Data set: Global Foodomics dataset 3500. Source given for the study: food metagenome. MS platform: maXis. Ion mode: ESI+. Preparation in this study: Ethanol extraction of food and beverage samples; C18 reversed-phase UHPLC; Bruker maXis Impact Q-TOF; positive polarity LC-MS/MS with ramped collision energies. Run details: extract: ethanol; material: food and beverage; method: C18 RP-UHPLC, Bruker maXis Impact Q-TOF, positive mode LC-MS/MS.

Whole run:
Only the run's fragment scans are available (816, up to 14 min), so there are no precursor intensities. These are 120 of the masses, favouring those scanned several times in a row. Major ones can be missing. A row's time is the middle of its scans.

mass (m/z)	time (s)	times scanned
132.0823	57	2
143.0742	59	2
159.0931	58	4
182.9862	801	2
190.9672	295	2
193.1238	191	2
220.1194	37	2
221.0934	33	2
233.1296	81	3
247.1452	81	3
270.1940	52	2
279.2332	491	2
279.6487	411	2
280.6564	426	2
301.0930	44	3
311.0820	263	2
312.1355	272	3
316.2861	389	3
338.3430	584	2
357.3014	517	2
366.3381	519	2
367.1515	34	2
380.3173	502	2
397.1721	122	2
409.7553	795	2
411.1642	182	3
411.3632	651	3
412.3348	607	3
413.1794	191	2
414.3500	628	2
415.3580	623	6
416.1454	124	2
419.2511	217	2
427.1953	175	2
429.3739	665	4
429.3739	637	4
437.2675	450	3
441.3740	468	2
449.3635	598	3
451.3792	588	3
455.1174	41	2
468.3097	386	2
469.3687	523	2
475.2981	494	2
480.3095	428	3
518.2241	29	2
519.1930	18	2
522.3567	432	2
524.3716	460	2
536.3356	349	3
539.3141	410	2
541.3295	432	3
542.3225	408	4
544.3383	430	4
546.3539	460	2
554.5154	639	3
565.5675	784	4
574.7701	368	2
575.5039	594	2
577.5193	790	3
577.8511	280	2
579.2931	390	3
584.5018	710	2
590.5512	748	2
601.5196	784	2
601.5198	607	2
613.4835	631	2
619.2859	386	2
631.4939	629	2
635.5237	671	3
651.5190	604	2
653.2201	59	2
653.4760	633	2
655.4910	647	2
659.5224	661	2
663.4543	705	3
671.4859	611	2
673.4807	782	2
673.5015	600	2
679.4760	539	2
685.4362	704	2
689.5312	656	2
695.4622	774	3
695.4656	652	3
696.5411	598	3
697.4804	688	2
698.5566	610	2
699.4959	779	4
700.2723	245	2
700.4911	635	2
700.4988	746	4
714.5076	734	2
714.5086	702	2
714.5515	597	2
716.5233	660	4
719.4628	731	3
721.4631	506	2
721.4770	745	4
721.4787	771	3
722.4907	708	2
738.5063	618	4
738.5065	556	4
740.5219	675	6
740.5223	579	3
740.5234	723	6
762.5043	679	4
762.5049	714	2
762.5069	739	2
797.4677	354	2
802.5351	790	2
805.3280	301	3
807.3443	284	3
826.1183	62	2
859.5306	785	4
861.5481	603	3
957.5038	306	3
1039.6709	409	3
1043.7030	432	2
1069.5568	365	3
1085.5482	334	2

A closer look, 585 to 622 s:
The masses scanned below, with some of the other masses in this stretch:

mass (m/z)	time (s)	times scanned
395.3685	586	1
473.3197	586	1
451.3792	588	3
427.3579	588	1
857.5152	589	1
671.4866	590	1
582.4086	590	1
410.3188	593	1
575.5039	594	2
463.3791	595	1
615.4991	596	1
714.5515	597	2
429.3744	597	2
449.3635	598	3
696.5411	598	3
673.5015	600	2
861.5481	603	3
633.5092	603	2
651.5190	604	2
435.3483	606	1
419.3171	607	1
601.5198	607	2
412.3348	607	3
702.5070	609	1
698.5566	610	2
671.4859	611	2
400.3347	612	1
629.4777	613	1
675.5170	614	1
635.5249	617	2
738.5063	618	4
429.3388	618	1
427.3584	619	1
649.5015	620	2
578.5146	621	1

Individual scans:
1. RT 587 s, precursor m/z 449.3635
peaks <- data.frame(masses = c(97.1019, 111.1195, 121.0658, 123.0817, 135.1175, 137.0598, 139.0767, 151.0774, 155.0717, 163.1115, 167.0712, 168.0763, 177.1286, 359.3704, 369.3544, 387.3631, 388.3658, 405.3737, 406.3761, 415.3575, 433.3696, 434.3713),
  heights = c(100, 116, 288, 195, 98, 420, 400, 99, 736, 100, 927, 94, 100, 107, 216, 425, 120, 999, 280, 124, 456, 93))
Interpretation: Best ion formula, uncertain: C28H49O4+. Estimated probability 0.81.

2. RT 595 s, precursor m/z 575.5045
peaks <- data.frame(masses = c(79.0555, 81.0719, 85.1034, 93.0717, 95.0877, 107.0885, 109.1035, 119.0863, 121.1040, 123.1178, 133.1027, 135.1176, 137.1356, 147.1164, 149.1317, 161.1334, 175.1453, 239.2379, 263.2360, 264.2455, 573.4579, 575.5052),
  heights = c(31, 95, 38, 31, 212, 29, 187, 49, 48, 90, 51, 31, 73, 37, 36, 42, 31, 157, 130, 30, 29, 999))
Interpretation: Best ion formula, uncertain: C37H67O4+. This spectrum alone may not be enough to confirm it.

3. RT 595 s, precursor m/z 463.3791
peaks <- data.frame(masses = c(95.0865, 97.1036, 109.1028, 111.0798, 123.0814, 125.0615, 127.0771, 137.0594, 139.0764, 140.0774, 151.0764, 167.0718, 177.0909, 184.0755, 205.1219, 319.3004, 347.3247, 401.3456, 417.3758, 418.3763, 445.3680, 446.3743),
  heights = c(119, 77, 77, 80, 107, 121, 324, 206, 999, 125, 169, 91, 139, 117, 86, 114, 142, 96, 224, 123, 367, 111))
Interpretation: Assigned ions: 417.3758 C28H49O2+, 139.0764 C8H11O2+, 127.0771 C7H11O2+. Likely formula C29H50O4 ([M+H]+, ion C29H51O4+). Estimated probability 0.82.
Chance of each structure for C29H50O4 [M+H]+: Alpha-Tocospiro A, CC(=O)C1(O)C(C)=C(C)C(=O)C12CCC(C)(CCCC(C)CCCC(C)CCCC(C)C)O2 0.15; CC(=O)C12OC(C)(CCCC(C)CCCC(C)CCCC(C)C)CCC1(O)C(=O)C(C)=C2C 0.09; CC1=C(CCC(C)(O)CCCC(C)CCCC(C)CCCC(C)C)C(=O)C2(C)OC2(C)C1=O 0.05; CC1=C(C)C(=O)C2(C)OC(C)(CCCC(C)CCCC(C)CCCC(C)C)CCC2(O)C1=O 0.04; CC1=C(C)C(=O)C2(CCC(C)(O)CCCC(C)CCCC(C)CCCC(C)C)OC2(C)C1=O 0.04; other 0.63

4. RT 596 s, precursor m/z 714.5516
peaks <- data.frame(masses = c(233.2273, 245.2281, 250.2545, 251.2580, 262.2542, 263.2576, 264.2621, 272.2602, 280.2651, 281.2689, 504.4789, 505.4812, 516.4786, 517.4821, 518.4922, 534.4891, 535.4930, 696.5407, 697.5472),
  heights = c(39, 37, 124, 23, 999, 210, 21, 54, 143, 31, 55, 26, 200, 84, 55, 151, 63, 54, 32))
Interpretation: Fragment formulas: 534.4891 C34H64NO3+, 280.2651 C18H34NO+, 262.2542 C18H32N+. Tentatively the lipid HexCer 34:2;O3 (C40H75NO9, [M+H]+). Estimated probability 0.53.

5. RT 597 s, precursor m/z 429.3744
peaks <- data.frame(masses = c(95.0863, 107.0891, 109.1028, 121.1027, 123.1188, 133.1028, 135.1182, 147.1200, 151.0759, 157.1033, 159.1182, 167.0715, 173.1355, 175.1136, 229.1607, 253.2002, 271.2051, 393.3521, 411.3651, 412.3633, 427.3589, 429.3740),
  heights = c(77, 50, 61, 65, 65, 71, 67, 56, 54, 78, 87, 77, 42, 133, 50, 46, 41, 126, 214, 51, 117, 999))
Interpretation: Fragment formulas: 411.3651 C29H47O+, 175.1136 C12H15O+, 159.1182 C12H15+. Likely formula C29H48O2 ([M+H]+, ion C29H49O2+). Estimated probability 0.82. Likely class: Steroids and steroid derivatives.
Chance of each structure for C29H48O2 [M+H]+: CCC(CCC(C)C1CCC2C3C(=O)C=C4CC(O)CCC4(C)C3CCC12C)C(C)C 0.35; CCC(CCC(C)C1CCC2C3CC(O)=C4CC(=O)CCC4(C)C3CCC12C)C(C)C 0.15; CCC(CCC(C)C1CCC2C3C(C=O)=C4CC(O)CCC4(C)C3CCC12C)C(C)C 0.10; CCC(CCC(C)C1CCC2C3C(=O)C(=O)C4CCCCC4(C)C3CCC12C)C(C)C 0.04; other 0.36

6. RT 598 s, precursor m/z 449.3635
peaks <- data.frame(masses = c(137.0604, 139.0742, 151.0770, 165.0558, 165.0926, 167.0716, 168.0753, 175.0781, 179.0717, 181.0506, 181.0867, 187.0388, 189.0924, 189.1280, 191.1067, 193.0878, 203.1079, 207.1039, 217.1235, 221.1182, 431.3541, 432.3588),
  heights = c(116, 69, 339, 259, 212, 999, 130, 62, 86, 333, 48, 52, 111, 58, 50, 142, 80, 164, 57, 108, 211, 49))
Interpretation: Assigned product ions: 181.0506 C9H9O4+, 167.0716 C9H11O3+, 151.0770 C9H11O2+. Likely formula C28H48O4 ([M+H]+, ion C28H49O4+). Estimated probability 0.74.
Chance of each structure for C28H48O4 [M+H]+: CCCCCCCCCCCCCCCCCCCC(=O)c1c(O)cc(OC)cc1OC (in silico) 0.13; other 0.87

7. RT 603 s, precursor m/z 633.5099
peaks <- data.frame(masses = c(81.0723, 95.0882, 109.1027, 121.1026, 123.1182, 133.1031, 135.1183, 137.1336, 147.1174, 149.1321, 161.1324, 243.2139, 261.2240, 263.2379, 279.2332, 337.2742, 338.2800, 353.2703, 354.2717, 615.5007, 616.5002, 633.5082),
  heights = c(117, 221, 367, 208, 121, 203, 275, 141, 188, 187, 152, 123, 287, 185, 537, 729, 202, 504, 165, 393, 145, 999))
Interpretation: Ranked ion formulas (unconfirmed): C37H70NaO6+ 0.50. Mass differences fit H2O to 615.5007. Low-mass fragments fit 147.1174 C11H15+, 135.1183 C10H15+, 133.1031 C10H13+, 121.1026 C9H13+, 109.1027 C8H13+.

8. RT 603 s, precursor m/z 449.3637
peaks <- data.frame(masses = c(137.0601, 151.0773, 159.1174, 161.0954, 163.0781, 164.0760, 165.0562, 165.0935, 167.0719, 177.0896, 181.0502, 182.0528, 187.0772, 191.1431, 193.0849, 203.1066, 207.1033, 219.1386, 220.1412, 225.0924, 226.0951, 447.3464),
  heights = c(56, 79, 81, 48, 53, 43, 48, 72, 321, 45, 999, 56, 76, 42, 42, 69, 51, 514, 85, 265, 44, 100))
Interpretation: Assigned product ions: 219.1386 C14H19O2+, 181.0502 C9H9O4+, 167.0719 C9H11O3+. Best ion formula, uncertain: C28H49O4+. Estimated probability 0.79.

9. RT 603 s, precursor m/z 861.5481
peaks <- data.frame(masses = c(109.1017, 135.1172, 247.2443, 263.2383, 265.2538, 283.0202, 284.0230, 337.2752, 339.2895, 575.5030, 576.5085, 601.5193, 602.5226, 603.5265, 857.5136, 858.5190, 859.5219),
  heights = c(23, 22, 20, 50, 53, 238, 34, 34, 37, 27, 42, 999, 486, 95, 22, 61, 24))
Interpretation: Fragment formulas: 265.2538 C18H33O+, 263.2383 C18H31O+. Likely formula C45H81O13P ([M+H]+, ion C45H82O13P+). Estimated probability 0.84.

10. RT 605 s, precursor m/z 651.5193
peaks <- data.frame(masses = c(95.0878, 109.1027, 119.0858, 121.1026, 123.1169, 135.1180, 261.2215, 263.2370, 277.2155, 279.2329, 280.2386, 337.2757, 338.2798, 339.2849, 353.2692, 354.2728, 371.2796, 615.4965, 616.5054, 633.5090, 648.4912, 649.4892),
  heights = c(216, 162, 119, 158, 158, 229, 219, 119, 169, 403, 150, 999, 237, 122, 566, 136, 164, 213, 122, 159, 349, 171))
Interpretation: Best ion formula, uncertain: C37H72NaO7+. Another ion of the same compound would help confirm this. Estimated probability 0.75.

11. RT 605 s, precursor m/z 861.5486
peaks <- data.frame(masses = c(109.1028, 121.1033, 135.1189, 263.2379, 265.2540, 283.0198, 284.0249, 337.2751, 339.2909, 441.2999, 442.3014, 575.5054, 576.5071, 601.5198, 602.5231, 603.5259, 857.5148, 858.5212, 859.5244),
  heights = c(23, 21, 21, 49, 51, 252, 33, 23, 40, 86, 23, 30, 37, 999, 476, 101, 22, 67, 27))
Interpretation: Best ion formula, uncertain: C45H82O13P+.

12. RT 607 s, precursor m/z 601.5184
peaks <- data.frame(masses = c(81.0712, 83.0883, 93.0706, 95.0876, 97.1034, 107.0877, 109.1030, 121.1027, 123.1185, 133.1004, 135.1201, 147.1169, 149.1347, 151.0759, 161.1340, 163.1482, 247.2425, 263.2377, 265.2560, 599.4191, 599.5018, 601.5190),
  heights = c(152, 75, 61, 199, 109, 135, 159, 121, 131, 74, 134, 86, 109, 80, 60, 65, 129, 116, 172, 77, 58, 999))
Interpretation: Low-mass fragments fit 149.1347 C11H17+, 123.1185 C9H15+, 121.1027 C9H13+, 109.1030 C8H13+, 81.0712 C6H9+.

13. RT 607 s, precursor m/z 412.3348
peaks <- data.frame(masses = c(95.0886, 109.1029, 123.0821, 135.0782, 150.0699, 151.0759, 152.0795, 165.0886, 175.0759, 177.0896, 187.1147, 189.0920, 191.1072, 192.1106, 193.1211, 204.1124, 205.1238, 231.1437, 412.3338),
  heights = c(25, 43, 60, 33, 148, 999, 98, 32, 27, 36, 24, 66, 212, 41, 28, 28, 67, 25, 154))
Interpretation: Ranked ion formulas (unconfirmed): C24H47NO2P+ 0.13. Low-mass fragments fit 123.0821 C8H11O+.

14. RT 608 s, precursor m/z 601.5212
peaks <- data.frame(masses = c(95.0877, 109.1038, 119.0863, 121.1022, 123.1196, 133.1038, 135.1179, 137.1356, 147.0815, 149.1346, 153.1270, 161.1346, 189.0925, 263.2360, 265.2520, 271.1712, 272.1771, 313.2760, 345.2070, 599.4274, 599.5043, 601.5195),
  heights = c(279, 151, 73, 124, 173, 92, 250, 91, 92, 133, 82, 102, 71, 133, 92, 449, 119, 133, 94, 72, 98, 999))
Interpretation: Best ion formula, uncertain: C39H69O4+. This scan alone may not settle the call.

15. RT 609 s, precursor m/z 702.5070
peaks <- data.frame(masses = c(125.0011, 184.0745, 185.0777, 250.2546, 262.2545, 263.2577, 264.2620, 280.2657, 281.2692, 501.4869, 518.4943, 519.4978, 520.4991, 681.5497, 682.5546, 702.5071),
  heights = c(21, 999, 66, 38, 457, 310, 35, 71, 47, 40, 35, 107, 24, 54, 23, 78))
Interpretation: Fragment formulas: 280.2657 C18H34NO+, 262.2545 C18H32N+, 184.0745 C5H15NO4P+. phosphatidylcholine; PC 30:2; C38H72NO8P; [M+H]+.

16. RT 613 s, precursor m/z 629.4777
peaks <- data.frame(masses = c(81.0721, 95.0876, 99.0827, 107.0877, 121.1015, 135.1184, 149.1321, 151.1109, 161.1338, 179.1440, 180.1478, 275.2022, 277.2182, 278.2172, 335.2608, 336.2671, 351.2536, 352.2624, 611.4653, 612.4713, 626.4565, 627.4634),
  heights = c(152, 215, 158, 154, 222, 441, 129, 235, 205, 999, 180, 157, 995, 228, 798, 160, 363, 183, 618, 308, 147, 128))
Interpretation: Likely formula C39H64O6 ([M+H]+, ion C39H65O6+). Estimated probability 0.87.

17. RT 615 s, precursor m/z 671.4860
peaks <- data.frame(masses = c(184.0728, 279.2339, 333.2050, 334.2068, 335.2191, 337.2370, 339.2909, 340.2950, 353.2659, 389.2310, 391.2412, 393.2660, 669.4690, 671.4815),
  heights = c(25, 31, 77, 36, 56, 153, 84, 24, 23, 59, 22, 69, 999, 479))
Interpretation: Best ion formula, uncertain: C39H68NaO7+. This scan alone may not settle the call.

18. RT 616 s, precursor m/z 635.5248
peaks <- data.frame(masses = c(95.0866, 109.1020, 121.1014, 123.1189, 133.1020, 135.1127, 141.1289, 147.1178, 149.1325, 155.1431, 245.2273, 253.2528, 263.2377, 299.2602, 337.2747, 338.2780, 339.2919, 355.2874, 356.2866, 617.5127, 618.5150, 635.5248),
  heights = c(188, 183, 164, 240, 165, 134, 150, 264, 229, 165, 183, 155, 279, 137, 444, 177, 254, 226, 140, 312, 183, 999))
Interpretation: Low-mass fragments fit 147.1178 C11H15+, 133.1020 C10H13+, 121.1014 C9H13+, 109.1020 C8H13+, 95.0866 C7H11+.

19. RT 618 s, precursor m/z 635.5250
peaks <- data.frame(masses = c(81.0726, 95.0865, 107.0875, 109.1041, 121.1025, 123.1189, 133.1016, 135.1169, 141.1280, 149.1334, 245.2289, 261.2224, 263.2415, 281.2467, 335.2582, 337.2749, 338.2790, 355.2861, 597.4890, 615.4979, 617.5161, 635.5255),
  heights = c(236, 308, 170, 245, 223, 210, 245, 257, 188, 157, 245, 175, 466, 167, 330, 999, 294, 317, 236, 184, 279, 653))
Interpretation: Assigned ions: 617.5161 C39H69O5+, 355.2861 C21H39O4+, 337.2749 C21H37O3+, 95.0865 C7H11+. Best ion formula, uncertain: C39H71O6+.

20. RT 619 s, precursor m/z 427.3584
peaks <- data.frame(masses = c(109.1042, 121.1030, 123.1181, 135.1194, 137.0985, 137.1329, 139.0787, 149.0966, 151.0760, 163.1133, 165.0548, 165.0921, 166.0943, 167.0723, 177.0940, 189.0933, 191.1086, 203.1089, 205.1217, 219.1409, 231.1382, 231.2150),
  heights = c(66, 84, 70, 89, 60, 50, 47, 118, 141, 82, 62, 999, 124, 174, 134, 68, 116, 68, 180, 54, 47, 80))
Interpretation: Fragment formulas: 165.0921 C10H13O2+, 151.0760 C9H11O2+. Ion formula C29H47O2+; adduct and structure open. Estimated probability 0.96. Likely class: Prenol lipids.
Chance of each structure for C29H46O2 [M+H]+: CC(C)=CCCC(C)=CCCC(C)CCCC1(C)CCc2c(C)c(O)c(C)c(C)c2O1 0.49; CCCCCC=CCC=CCCCCCCCC1(C)CCc2cc(O)c(C)c(C)c2O1 0.05; C=CC(C(C)CCC=C(C)CCCC(C)C)C1(C)CCc2c(C)c(O)c(C)c(C)c2O1 0.03; other 0.43

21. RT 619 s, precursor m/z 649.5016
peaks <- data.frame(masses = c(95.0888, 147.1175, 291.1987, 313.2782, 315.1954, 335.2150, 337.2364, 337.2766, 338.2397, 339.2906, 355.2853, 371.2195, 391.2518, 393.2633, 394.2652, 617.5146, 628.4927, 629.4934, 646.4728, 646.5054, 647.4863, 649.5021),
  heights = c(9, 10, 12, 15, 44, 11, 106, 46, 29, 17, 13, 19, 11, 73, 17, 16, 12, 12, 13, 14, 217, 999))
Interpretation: Ranked ion formulas (unconfirmed): C34H69N2O9+ 0.08.

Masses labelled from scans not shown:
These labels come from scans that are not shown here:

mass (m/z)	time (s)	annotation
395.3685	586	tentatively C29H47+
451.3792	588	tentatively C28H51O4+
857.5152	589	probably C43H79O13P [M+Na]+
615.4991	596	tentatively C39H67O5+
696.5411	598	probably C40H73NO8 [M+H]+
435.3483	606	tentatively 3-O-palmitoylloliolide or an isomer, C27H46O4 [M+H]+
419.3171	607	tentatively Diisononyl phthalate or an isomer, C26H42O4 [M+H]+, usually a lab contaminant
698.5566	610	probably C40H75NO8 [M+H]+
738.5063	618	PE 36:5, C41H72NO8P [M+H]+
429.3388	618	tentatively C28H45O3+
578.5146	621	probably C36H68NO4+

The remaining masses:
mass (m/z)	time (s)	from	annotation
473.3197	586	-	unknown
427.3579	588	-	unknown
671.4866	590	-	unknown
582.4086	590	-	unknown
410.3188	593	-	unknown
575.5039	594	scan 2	tentatively C37H67O4+
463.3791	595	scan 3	probably C29H50O4 [M+H]+
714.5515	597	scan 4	tentatively HexCer 34:2;O3, C40H75NO9 [M+H]+
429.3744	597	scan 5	probably C29H48O2 [M+H]+
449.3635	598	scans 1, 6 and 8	probably C28H48O4 [M+H]+
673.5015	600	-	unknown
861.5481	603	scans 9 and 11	probably C45H81O13P [M+H]+
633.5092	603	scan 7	unknown
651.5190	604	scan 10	tentatively C37H72NaO7+
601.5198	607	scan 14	tentatively C39H69O4+
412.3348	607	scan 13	unknown
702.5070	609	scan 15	PC 30:2, C38H72NO8P [M+H]+
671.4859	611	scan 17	tentatively C39H68NaO7+
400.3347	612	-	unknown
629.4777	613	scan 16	probably C39H64O6 [M+H]+
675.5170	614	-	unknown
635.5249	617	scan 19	tentatively C39H71O6+
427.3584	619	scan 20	C29H47O2+
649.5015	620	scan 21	unknown